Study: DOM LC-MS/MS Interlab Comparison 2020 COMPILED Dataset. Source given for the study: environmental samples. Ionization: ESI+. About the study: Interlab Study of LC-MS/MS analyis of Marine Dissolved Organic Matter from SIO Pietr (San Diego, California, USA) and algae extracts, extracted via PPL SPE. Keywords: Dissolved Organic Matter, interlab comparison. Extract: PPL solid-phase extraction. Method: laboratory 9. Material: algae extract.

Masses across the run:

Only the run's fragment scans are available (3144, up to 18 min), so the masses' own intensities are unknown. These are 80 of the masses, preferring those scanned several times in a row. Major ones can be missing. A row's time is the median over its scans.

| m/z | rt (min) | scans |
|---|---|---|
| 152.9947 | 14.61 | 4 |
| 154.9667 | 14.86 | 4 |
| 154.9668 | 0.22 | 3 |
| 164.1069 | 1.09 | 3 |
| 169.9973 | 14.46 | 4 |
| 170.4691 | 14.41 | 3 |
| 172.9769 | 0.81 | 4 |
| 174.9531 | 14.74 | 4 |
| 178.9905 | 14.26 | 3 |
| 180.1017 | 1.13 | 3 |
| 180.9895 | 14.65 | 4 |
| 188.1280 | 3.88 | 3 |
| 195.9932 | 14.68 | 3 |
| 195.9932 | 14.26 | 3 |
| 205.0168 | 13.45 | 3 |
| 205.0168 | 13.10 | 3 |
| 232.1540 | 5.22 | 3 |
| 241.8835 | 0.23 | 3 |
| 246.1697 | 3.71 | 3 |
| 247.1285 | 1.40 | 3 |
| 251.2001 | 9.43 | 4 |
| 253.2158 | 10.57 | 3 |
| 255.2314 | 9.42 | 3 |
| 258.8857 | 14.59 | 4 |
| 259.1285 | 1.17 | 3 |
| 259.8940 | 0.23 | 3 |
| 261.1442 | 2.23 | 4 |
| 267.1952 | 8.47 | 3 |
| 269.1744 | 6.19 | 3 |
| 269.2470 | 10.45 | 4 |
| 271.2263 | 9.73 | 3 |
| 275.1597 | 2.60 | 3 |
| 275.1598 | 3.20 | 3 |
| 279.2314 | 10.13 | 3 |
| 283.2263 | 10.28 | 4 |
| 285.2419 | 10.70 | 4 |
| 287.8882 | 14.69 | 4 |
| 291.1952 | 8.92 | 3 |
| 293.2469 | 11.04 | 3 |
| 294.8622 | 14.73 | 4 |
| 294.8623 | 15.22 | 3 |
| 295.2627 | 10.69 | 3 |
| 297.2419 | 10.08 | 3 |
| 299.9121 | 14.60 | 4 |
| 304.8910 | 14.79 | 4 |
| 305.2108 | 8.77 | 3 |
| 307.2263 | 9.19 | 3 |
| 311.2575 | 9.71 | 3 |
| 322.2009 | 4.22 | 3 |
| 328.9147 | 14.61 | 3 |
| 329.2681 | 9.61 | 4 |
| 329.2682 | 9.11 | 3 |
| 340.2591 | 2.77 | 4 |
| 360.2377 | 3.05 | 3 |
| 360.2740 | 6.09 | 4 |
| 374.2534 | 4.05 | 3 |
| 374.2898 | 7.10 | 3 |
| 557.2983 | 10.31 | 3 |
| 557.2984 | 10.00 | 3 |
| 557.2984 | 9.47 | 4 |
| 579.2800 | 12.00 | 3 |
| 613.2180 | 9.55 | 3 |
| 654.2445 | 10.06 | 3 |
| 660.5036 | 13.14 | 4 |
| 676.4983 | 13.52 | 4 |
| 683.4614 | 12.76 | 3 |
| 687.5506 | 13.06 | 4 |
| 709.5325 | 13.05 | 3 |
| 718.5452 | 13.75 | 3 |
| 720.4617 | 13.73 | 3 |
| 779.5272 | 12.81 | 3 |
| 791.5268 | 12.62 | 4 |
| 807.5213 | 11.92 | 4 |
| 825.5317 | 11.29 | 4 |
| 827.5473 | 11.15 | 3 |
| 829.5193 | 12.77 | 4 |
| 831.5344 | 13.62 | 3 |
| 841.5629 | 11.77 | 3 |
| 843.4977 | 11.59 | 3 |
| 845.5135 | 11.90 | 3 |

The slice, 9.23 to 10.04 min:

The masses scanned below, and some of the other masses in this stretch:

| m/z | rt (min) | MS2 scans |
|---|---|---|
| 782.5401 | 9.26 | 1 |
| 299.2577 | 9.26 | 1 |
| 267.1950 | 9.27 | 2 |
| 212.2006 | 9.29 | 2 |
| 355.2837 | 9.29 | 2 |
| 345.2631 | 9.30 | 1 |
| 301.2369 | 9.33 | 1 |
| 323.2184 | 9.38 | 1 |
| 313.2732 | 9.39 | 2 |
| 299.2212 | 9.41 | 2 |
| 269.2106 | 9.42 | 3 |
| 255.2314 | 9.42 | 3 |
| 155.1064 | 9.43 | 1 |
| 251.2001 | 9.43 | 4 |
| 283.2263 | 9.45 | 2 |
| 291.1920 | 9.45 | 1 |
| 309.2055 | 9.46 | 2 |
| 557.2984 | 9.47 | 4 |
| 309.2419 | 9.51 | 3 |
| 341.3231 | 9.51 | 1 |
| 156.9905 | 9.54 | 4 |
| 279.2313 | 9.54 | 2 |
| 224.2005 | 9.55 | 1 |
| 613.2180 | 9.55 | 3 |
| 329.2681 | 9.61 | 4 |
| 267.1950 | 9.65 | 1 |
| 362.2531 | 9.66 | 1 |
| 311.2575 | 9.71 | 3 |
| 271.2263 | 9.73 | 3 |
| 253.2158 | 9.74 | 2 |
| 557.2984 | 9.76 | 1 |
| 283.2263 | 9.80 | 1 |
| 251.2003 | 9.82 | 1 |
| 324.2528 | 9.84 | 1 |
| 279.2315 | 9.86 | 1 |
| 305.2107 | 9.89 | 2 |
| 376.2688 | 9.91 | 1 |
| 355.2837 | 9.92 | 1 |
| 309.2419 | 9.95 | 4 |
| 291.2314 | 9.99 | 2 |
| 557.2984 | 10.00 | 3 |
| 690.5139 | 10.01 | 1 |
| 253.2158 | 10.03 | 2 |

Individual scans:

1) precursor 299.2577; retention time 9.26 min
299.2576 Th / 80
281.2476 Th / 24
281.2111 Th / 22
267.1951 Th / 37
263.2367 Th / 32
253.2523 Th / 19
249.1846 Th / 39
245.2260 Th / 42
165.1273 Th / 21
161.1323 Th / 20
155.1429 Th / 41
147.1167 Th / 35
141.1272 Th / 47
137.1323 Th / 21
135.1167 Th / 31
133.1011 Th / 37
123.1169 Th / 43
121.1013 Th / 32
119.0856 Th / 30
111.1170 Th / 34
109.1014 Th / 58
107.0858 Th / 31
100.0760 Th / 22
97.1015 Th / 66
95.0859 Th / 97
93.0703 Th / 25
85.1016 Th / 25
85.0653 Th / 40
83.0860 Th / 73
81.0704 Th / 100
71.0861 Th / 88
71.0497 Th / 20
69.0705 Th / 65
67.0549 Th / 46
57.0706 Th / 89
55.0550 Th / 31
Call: Likely formula C18H34O3 ([M+H]+, ion C18H35O3+). Confidence 0.83. Likely class: Fatty Acyls.
Peaks:
299.2576 precursor
281.2476 C18H33O2+
263.2367 C18H31O+
253.2523 C17H33O+
245.2260 C18H29+
161.1323 C12H17+
155.1429 C10H19O+
147.1167 C11H15+
141.1272 C9H17O+
137.1323 C10H17+
135.1167 C10H15+
133.1011 C10H13+
123.1169 C9H15+
121.1013 C9H13+
119.0856 C9H11+
111.1170 C8H15+
109.1014 C8H13+
107.0858 C8H11+
97.1015 C7H13+
95.0859 C7H11+
93.0703 C7H9+
85.1016 C6H13+
85.0653 C5H9O+
83.0860 C6H11+
81.0704 C6H9+
71.0861 C5H11+
71.0497 C4H7O+
69.0705 C5H9+
67.0549 C5H7+
57.0706 C4H9+
55.0550 C4H7+

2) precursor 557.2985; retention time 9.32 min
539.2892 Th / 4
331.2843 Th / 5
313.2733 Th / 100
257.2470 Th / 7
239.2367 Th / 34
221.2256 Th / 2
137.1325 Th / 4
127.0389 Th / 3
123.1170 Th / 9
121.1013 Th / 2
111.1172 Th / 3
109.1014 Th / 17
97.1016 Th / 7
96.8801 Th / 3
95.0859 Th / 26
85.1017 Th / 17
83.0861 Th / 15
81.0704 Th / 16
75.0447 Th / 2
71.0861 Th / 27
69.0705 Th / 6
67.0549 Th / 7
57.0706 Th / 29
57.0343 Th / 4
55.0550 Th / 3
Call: Probably SQMG 16:0, C25H48O11S, as [M+H]+. Confidence 0.73.
Peaks:
331.2843 C19H39O4+
313.2733 C19H37O3+
257.2470 C16H33O2+
239.2367 C16H31O+
137.1325 C10H17+
123.1170 C9H15+
109.1014 C8H13+
97.1016 C7H13+
95.0859 C7H11+
85.1017 C6H13+
83.0861 C6H11+
81.0704 C6H9+
71.0861 C5H11+
69.0705 C5H9+
67.0549 C5H7+
57.0706 C4H9+

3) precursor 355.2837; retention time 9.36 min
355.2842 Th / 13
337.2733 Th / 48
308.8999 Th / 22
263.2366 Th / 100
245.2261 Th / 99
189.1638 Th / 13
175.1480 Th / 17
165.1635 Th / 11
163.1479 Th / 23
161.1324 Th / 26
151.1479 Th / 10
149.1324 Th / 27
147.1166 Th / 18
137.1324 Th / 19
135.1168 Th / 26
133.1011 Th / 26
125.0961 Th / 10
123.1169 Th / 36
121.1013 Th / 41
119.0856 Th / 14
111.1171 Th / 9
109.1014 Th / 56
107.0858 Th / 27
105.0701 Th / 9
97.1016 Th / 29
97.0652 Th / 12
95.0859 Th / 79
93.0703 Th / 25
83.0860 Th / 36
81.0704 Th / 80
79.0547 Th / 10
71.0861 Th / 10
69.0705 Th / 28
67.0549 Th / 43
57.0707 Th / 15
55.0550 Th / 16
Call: Likely formula C21H38O4 ([M+H]+, ion C21H39O4+). Confidence 0.97.
Peaks:
355.2842 precursor
337.2733 C21H37O3+
263.2366 C18H31O+
245.2261 C18H29+
189.1638 C14H21+
175.1480 C13H19+
165.1635 C12H21+
163.1479 C12H19+
161.1324 C12H17+
151.1479 C11H19+
149.1324 C11H17+
147.1166 C11H15+
137.1324 C10H17+
135.1168 C10H15+
133.1011 C10H13+
125.0961 C8H13O+
123.1169 C9H15+
121.1013 C9H13+
119.0856 C9H11+
111.1171 C8H15+
109.1014 C8H13+
107.0858 C8H11+
105.0701 C8H9+
97.1016 C7H13+
97.0652 C6H9O+
95.0859 C7H11+
93.0703 C7H9+
83.0860 C6H11+
81.0704 C6H9+
79.0547 C6H7+
71.0861 C5H11+
69.0705 C5H9+
67.0549 C5H7+
57.0707 C4H9+
55.0550 C4H7+

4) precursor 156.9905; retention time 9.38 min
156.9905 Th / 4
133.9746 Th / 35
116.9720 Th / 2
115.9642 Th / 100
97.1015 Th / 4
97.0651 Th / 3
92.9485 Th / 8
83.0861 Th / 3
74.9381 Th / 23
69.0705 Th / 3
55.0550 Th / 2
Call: Reads as inorganic or metal-containing ion. Confidence 0.80.

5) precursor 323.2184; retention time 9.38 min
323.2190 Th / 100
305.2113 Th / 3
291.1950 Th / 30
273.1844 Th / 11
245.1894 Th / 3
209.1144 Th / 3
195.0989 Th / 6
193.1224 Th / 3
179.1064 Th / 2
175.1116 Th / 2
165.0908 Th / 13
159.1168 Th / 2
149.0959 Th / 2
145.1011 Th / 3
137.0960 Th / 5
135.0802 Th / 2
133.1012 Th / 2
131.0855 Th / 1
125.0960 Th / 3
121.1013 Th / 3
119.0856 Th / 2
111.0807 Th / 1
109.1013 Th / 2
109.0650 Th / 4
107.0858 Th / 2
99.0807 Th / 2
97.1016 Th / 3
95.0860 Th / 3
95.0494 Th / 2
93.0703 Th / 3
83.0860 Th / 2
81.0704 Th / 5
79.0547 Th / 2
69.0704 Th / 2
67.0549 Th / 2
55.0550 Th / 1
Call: Ion formula C17H32NaO4+; adduct and structure open. This ion alone may not settle the call.

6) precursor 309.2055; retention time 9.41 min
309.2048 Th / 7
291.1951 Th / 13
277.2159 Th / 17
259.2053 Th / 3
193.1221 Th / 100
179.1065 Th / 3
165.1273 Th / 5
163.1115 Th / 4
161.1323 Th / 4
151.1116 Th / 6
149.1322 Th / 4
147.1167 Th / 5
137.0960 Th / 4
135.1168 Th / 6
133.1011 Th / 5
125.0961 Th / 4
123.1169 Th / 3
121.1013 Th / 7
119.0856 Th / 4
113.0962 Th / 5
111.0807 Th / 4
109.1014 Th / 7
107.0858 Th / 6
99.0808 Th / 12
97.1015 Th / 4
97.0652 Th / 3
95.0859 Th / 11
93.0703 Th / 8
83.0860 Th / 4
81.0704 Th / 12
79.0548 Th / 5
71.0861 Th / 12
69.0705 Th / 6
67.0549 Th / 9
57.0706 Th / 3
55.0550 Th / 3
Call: Tentatively the lipid FA 18:4;O2 (C18H28O4, [M+H]+). Confidence 0.65.
Peaks:
309.2048 precursor
291.1951 C18H27O3+
193.1221 C12H17O2+
165.1273 C11H17O+
161.1323 C12H17+
151.1116 C10H15O+
147.1167 C11H15+
135.1168 C10H15+
133.1011 C10H13+
125.0961 C8H13O+
121.1013 C9H13+
113.0962 C7H13O+
109.1014 C8H13+
107.0858 C8H11+
99.0808 C6H11O+
97.1015 C7H13+
95.0859 C7H11+
93.0703 C7H9+
83.0860 C6H11+
81.0704 C6H9+
79.0548 C6H7+
71.0861 C5H11+
69.0705 C5H9+
67.0549 C5H7+

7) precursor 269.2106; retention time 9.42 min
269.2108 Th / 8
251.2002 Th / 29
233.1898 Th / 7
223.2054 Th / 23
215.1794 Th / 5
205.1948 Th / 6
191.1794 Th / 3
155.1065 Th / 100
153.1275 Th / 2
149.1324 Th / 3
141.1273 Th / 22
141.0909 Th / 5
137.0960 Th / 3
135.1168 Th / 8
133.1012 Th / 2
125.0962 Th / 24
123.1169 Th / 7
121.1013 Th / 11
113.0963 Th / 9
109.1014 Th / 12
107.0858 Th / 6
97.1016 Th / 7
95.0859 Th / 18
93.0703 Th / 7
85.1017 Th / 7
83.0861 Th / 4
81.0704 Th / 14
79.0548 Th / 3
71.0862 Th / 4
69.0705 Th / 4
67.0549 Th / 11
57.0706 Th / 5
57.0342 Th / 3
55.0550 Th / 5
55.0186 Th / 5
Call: Tentatively the lipid FA 16:2;O (C16H28O3, [M+H]+). Confidence 0.61.
Peaks:
269.2108 precursor
251.2002 C16H27O2+
233.1898 C16H25O+
223.2054 C15H27O+
215.1794 C16H23+
205.1948 C15H25+
155.1065 C9H15O2+
141.1273 C9H17O+
141.0909 C8H13O2+
135.1168 C10H15+
125.0962 C8H13O+
123.1169 C9H15+
121.1013 C9H13+
113.0963 C7H13O+
109.1014 C8H13+
107.0858 C8H11+
97.1016 C7H13+
95.0859 C7H11+
93.0703 C7H9+
85.1017 C6H13+
81.0704 C6H9+
69.0705 C5H9+
67.0549 C5H7+
57.0706 C4H9+
55.0550 C4H7+
55.0186 C3H3O+

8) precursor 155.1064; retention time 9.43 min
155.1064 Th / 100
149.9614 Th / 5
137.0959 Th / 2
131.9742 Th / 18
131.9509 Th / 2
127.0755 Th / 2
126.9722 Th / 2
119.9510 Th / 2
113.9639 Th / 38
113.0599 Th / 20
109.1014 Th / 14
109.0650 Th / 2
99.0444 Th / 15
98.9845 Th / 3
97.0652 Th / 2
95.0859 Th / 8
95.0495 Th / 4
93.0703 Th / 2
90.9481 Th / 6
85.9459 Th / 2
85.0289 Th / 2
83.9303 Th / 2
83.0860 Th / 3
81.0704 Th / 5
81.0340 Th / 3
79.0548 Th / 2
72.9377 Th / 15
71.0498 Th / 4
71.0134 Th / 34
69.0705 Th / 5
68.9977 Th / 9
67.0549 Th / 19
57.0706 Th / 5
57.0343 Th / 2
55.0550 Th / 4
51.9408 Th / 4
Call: Likely formula C9H14O2 ([M+H]+, ion C9H15O2+). Confidence 0.92.
Peaks:
155.1064 precursor
137.0959 C9H13O+
127.0755 C7H11O2+
113.0599 C6H9O2+
109.1014 C8H13+
109.0650 C7H9O+
99.0444 C5H7O2+
97.0652 C6H9O+
95.0859 C7H11+
95.0495 C6H7O+
93.0703 C7H9+
85.0289 C4H5O2+
83.0860 C6H11+
81.0704 C6H9+
81.0340 C5H5O+
79.0548 C6H7+
71.0498 C4H7O+
71.0134 C3H3O2+
69.0705 C5H9+
68.9977 C3HO2+
67.0549 C5H7+
57.0706 C4H9+
57.0343 C3H5O+
55.0550 C4H7+

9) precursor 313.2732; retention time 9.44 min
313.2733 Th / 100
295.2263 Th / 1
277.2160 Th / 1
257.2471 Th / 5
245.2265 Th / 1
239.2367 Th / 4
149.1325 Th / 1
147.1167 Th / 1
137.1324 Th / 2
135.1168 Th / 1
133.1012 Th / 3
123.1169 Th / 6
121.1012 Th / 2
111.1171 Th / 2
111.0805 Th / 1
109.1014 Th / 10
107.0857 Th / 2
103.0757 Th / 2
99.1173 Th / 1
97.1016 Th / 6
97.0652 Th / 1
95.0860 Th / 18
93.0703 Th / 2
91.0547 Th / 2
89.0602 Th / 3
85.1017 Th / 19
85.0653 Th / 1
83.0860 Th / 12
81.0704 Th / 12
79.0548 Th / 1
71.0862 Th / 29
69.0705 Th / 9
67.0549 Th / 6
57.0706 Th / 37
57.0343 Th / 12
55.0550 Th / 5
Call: Probably MG 16:0, C19H38O4, as [M+H-H2O]+. Confidence 0.84.
Peaks:
313.2733 precursor
257.2471 C16H33O2+
239.2367 C16H31O+
137.1324 C10H17+
133.1012 C10H13+
123.1169 C9H15+
121.1012 C9H13+
111.1171 C8H15+
109.1014 C8H13+
107.0857 C8H11+
103.0757 C5H11O2+
97.1016 C7H13+
95.0860 C7H11+
93.0703 C7H9+
91.0547 C7H7+
85.1017 C6H13+
83.0860 C6H11+
81.0704 C6H9+
71.0862 C5H11+
69.0705 C5H9+
67.0549 C5H7+
57.0706 C4H9+
57.0343 C3H5O+
55.0550 C4H7+

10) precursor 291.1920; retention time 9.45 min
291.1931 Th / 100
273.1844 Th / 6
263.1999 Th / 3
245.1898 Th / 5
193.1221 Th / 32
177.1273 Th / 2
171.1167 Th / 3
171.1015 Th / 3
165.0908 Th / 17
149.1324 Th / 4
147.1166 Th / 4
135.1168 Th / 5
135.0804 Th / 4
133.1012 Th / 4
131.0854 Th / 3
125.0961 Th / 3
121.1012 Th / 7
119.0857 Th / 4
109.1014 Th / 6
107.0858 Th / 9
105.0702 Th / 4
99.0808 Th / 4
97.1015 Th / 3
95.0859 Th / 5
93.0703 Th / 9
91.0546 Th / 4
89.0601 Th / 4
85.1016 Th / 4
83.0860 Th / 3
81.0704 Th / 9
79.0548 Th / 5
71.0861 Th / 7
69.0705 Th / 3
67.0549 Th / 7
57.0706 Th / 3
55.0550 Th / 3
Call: Elutes with scan 7, and together they fit one molecule, C16H28O3, as [M+H]+ there and [M+Na]+ here. That would make the ion C16H28NaO3+.
Peaks:
291.1931 precursor
193.1221 C12H17O2+
177.1273 C12H17O+
171.1167 C13H15+
171.1015 C9H15O3+
165.0908 C10H13O2+
149.1324 C11H17+
147.1166 C11H15+
135.1168 C10H15+
135.0804 C9H11O+
133.1012 C10H13+
131.0854 C10H11+
125.0961 C8H13O+
121.1012 C9H13+
119.0857 C9H11+
109.1014 C8H13+
107.0858 C8H11+
105.0702 C8H9+
99.0808 C6H11O+
97.1015 C7H13+
95.0859 C7H11+
93.0703 C7H9+
91.0546 C7H7+
85.1016 C6H13+
83.0860 C6H11+
81.0704 C6H9+
79.0548 C6H7+
71.0861 C5H11+
69.0705 C5H9+
67.0549 C5H7+
57.0706 C4H9+
55.0550 C4H7+

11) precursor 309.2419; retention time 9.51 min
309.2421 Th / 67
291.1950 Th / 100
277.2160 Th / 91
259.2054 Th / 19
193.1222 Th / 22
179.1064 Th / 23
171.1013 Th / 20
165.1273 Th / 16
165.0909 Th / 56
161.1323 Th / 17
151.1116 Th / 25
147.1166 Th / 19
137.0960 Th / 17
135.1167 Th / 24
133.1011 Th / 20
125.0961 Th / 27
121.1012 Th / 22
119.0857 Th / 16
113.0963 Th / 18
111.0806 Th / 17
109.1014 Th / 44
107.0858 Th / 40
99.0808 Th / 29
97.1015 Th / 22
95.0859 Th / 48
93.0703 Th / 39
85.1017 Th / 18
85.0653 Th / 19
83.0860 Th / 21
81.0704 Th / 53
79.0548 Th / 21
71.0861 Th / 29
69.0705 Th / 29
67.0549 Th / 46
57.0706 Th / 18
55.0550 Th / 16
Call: Ion formula C19H33O3+; adduct and structure open. Confidence 1.00. Likely class: Fatty Acyls.
Peaks:
309.2421 precursor
277.2160 C18H29O2+
259.2054 C18H27O+
193.1222 C12H17O2+
179.1064 C11H15O2+
171.1013 C9H15O3+
165.1273 C11H17O+
165.0909 C10H13O2+
161.1323 C12H17+
151.1116 C10H15O+
147.1166 C11H15+
137.0960 C9H13O+
135.1167 C10H15+
133.1011 C10H13+
125.0961 C8H13O+
121.1012 C9H13+
119.0857 C9H11+
113.0963 C7H13O+
111.0806 C7H11O+
109.1014 C8H13+
107.0858 C8H11+
99.0808 C6H11O+
97.1015 C7H13+
95.0859 C7H11+
93.0703 C7H9+
85.1017 C6H13+
85.0653 C5H9O+
83.0860 C6H11+
81.0704 C6H9+
79.0548 C6H7+
71.0861 C5H11+
69.0705 C5H9+
67.0549 C5H7+
57.0706 C4H9+
55.0550 C4H7+

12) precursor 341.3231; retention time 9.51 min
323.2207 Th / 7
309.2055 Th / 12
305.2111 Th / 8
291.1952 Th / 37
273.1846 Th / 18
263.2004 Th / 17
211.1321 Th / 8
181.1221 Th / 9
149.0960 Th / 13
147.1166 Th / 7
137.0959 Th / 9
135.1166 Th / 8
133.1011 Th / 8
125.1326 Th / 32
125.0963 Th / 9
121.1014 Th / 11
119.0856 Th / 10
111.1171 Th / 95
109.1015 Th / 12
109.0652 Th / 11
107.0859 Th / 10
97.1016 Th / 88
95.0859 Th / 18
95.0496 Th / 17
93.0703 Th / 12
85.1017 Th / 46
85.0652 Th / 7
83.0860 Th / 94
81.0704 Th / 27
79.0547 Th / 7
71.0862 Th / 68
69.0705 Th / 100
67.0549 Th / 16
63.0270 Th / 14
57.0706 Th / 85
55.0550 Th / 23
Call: Best ion formula, uncertain: C22H45S+. Confidence 0.63.
Possible structures (probability):
1-ethylsulfanyl-3,7,11,15-tetramethylhexadec-2-ene, CCSCC=C(C)CCCC(C)CCCC(C)CCCC(C)C as [M+H]+ 0.11
CC(=CC[S+](C)C)CCCC(C)CCCC(C)CCCC(C)C as [M]+ 0.07
something else 0.82
Peaks:
125.1326 C9H17+
111.1171 C8H15+
109.1015 C8H13+
97.1016 C7H13+
95.0859 C7H11+
85.1017 C6H13+
83.0860 C6H11+
81.0704 C6H9+
71.0862 C5H11+
69.0705 C5H9+
67.0549 C5H7+
63.0270 C2H7S+
57.0706 C4H9+
55.0550 C4H7+

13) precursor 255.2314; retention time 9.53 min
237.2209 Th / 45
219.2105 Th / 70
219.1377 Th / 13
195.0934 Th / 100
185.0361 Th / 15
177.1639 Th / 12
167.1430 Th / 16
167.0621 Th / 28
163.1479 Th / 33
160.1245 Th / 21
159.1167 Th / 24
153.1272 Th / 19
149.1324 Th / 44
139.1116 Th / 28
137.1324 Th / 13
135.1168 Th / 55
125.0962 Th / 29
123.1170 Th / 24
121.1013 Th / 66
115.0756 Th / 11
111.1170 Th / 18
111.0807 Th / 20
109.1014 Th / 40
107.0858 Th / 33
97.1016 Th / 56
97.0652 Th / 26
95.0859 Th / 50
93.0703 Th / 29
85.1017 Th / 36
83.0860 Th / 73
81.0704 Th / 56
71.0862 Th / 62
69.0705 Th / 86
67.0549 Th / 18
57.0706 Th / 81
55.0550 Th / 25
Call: Ion formula C16H31O2+; adduct and structure open. Confidence 1.00. Likely class: Fatty Acyls.
Peaks:
237.2209 C16H29O+
219.2105 C16H27+
177.1639 C13H21+
167.1430 C11H19O+
153.1272 C10H17O+
139.1116 C9H15O+
137.1324 C10H17+
135.1168 C10H15+
125.0962 C8H13O+
123.1170 C9H15+
121.1013 C9H13+
115.0756 C6H11O2+
111.1170 C8H15+
111.0807 C7H11O+
109.1014 C8H13+
107.0858 C8H11+
97.1016 C7H13+
97.0652 C6H9O+
95.0859 C7H11+
93.0703 C7H9+
85.1017 C6H13+
83.0860 C6H11+
81.0704 C6H9+
71.0862 C5H11+
69.0705 C5H9+
67.0549 C5H7+
57.0706 C4H9+
55.0550 C4H7+

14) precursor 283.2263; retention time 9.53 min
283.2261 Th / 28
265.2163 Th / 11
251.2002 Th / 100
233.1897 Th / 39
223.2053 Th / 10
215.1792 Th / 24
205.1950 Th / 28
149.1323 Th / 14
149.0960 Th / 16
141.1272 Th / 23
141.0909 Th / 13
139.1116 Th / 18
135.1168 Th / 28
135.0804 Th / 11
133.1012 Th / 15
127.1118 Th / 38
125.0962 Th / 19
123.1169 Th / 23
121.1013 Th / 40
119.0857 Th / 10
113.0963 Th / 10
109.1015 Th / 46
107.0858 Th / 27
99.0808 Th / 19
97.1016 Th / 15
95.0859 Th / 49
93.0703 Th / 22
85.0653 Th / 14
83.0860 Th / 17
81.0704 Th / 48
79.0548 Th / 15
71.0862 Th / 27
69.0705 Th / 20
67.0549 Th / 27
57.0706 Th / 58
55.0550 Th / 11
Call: Tentatively the lipid FA 16:2;O methyl ester (C17H30O3, [M+H]+). Confidence 0.50.
Peaks:
283.2261 precursor
265.2163 C17H29O2+
251.2002 C16H27O2+
233.1897 C16H25O+
223.2053 C15H27O+
215.1792 C16H23+
205.1950 C15H25+
149.1323 C11H17+
149.0960 C10H13O+
141.1272 C9H17O+
141.0909 C8H13O2+
139.1116 C9H15O+
135.1168 C10H15+
135.0804 C9H11O+
133.1012 C10H13+
127.1118 C8H15O+
125.0962 C8H13O+
123.1169 C9H15+
121.1013 C9H13+
119.0857 C9H11+
113.0963 C7H13O+
109.1015 C8H13+
107.0858 C8H11+
99.0808 C6H11O+
97.1016 C7H13+
95.0859 C7H11+
93.0703 C7H9+
85.0653 C5H9O+
83.0860 C6H11+
81.0704 C6H9+
79.0548 C6H7+
71.0862 C5H11+
69.0705 C5H9+
67.0549 C5H7+
57.0706 C4H9+
55.0550 C4H7+

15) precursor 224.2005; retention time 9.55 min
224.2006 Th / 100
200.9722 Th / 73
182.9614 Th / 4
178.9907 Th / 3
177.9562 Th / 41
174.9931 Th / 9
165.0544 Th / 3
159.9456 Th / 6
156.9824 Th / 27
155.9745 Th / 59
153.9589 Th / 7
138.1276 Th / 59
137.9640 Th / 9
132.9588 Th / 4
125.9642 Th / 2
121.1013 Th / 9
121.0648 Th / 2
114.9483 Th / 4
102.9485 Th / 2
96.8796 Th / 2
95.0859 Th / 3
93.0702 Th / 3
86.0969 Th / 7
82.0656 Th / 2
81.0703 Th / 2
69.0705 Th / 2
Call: Likely formula C14H25NO ([M+H]+, ion C14H26NO+). Some main peaks are unassigned, so the spectrum may be mixed.

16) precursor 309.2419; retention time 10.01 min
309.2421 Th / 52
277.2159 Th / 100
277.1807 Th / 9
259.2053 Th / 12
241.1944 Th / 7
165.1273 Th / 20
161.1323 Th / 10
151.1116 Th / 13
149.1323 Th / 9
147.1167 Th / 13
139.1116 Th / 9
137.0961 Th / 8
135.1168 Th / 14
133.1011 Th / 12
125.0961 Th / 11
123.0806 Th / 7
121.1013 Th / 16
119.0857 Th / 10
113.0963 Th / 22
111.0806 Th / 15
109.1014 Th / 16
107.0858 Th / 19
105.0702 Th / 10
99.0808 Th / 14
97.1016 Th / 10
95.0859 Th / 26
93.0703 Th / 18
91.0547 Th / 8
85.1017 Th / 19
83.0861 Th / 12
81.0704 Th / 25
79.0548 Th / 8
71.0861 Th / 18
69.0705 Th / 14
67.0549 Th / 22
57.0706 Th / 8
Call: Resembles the [M+H-H2O]+ spectrum of FA 18:1;O methyl ester (m/z 295.2632); the precursor differs by +O -H2. Ion formula C19H33O3+. The scaffold is a hypothesis.
Peaks:
309.2421 precursor
277.2159 C18H29O2+
259.2053 C18H27O+
165.1273 C11H17O+
161.1323 C12H17+
151.1116 C10H15O+
149.1323 C11H17+
147.1167 C11H15+
139.1116 C9H15O+
137.0961 C9H13O+
135.1168 C10H15+
133.1011 C10H13+
125.0961 C8H13O+
123.0806 C8H11O+
121.1013 C9H13+
119.0857 C9H11+
111.0806 C7H11O+
109.1014 C8H13+
107.0858 C8H11+
105.0702 C8H9+
99.0808 C6H11O+
97.1016 C7H13+
95.0859 C7H11+
93.0703 C7H9+
91.0547 C7H7+
85.1017 C6H13+
83.0861 C6H11+
81.0704 C6H9+
79.0548 C6H7+
71.0861 C5H11+
69.0705 C5H9+
67.0549 C5H7+
57.0706 C4H9+

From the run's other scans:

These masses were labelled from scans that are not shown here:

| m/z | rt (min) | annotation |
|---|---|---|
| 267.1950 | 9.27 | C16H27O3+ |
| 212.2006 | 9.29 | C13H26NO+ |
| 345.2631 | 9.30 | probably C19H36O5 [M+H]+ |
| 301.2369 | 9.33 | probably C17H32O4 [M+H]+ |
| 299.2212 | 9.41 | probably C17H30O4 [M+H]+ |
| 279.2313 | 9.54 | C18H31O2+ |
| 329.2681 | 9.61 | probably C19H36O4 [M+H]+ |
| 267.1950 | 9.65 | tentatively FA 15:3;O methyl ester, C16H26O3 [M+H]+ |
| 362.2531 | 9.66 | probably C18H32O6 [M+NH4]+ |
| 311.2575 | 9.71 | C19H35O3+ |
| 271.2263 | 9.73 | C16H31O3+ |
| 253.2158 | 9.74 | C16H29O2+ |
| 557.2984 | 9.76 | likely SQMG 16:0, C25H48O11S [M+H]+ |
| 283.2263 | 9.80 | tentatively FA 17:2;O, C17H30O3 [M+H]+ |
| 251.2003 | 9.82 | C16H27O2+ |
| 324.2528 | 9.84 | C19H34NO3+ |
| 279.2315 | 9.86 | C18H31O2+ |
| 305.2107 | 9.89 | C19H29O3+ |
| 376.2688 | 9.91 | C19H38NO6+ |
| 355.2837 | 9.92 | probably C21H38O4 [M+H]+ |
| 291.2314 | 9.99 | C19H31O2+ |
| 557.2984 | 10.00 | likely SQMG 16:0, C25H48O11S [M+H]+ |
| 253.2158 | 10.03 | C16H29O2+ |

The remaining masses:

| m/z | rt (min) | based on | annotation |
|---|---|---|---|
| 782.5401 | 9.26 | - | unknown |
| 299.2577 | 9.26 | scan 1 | probably C18H34O3 [M+H]+ |
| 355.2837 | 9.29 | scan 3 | probably C21H38O4 [M+H]+ |
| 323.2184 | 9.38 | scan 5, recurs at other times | probably C17H32NaO4+ (perhaps background, or a peak's tail) |
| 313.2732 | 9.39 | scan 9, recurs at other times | likely MG 16:0, C19H38O4 [M+H-H2O]+ (perhaps background, or a peak's tail) |
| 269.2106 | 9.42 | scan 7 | tentatively FA 16:2;O, C16H28O3 [M+H]+ |
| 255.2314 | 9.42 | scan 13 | C16H31O2+ |
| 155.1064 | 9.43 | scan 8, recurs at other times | probably C9H14O2 [M+H]+ (perhaps background, or a peak's tail) |
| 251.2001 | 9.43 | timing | probably [M+H-H2O]+ of the molecule that gives 269.2106 (tentatively FA 16:2;O) |
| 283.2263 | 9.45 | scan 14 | tentatively FA 16:2;O methyl ester, C17H30O3 [M+H]+ |
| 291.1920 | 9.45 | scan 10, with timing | probably [M+Na]+ of the molecule that gives 269.2106 (tentatively FA 16:2;O) |
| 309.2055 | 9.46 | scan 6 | tentatively FA 18:4;O2, C18H28O4 [M+H]+ |
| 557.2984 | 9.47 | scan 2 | likely SQMG 16:0, C25H48O11S [M+H]+ |
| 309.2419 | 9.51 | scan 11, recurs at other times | C19H33O3+ (perhaps background, or a peak's tail) |
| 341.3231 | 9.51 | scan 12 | tentatively C22H45S+ |
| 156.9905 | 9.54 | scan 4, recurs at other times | probably an inorganic or metal-containing ion (perhaps background, or a peak's tail) |
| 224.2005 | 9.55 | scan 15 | probably C14H25NO [M+H]+ (the spectrum may be mixed) |
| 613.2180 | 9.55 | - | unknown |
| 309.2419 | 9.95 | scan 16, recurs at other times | C19H33O3+ (perhaps background, or a peak's tail) |
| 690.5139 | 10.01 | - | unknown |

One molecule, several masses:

- At 9.42 min, 3 masses probably come from one molecule, tentatively FA 16:2;O (C16H28O3): 269.2106 [M+H]+, 291.1920 [M+Na]+ and 251.2001 [M+H-H2O]+.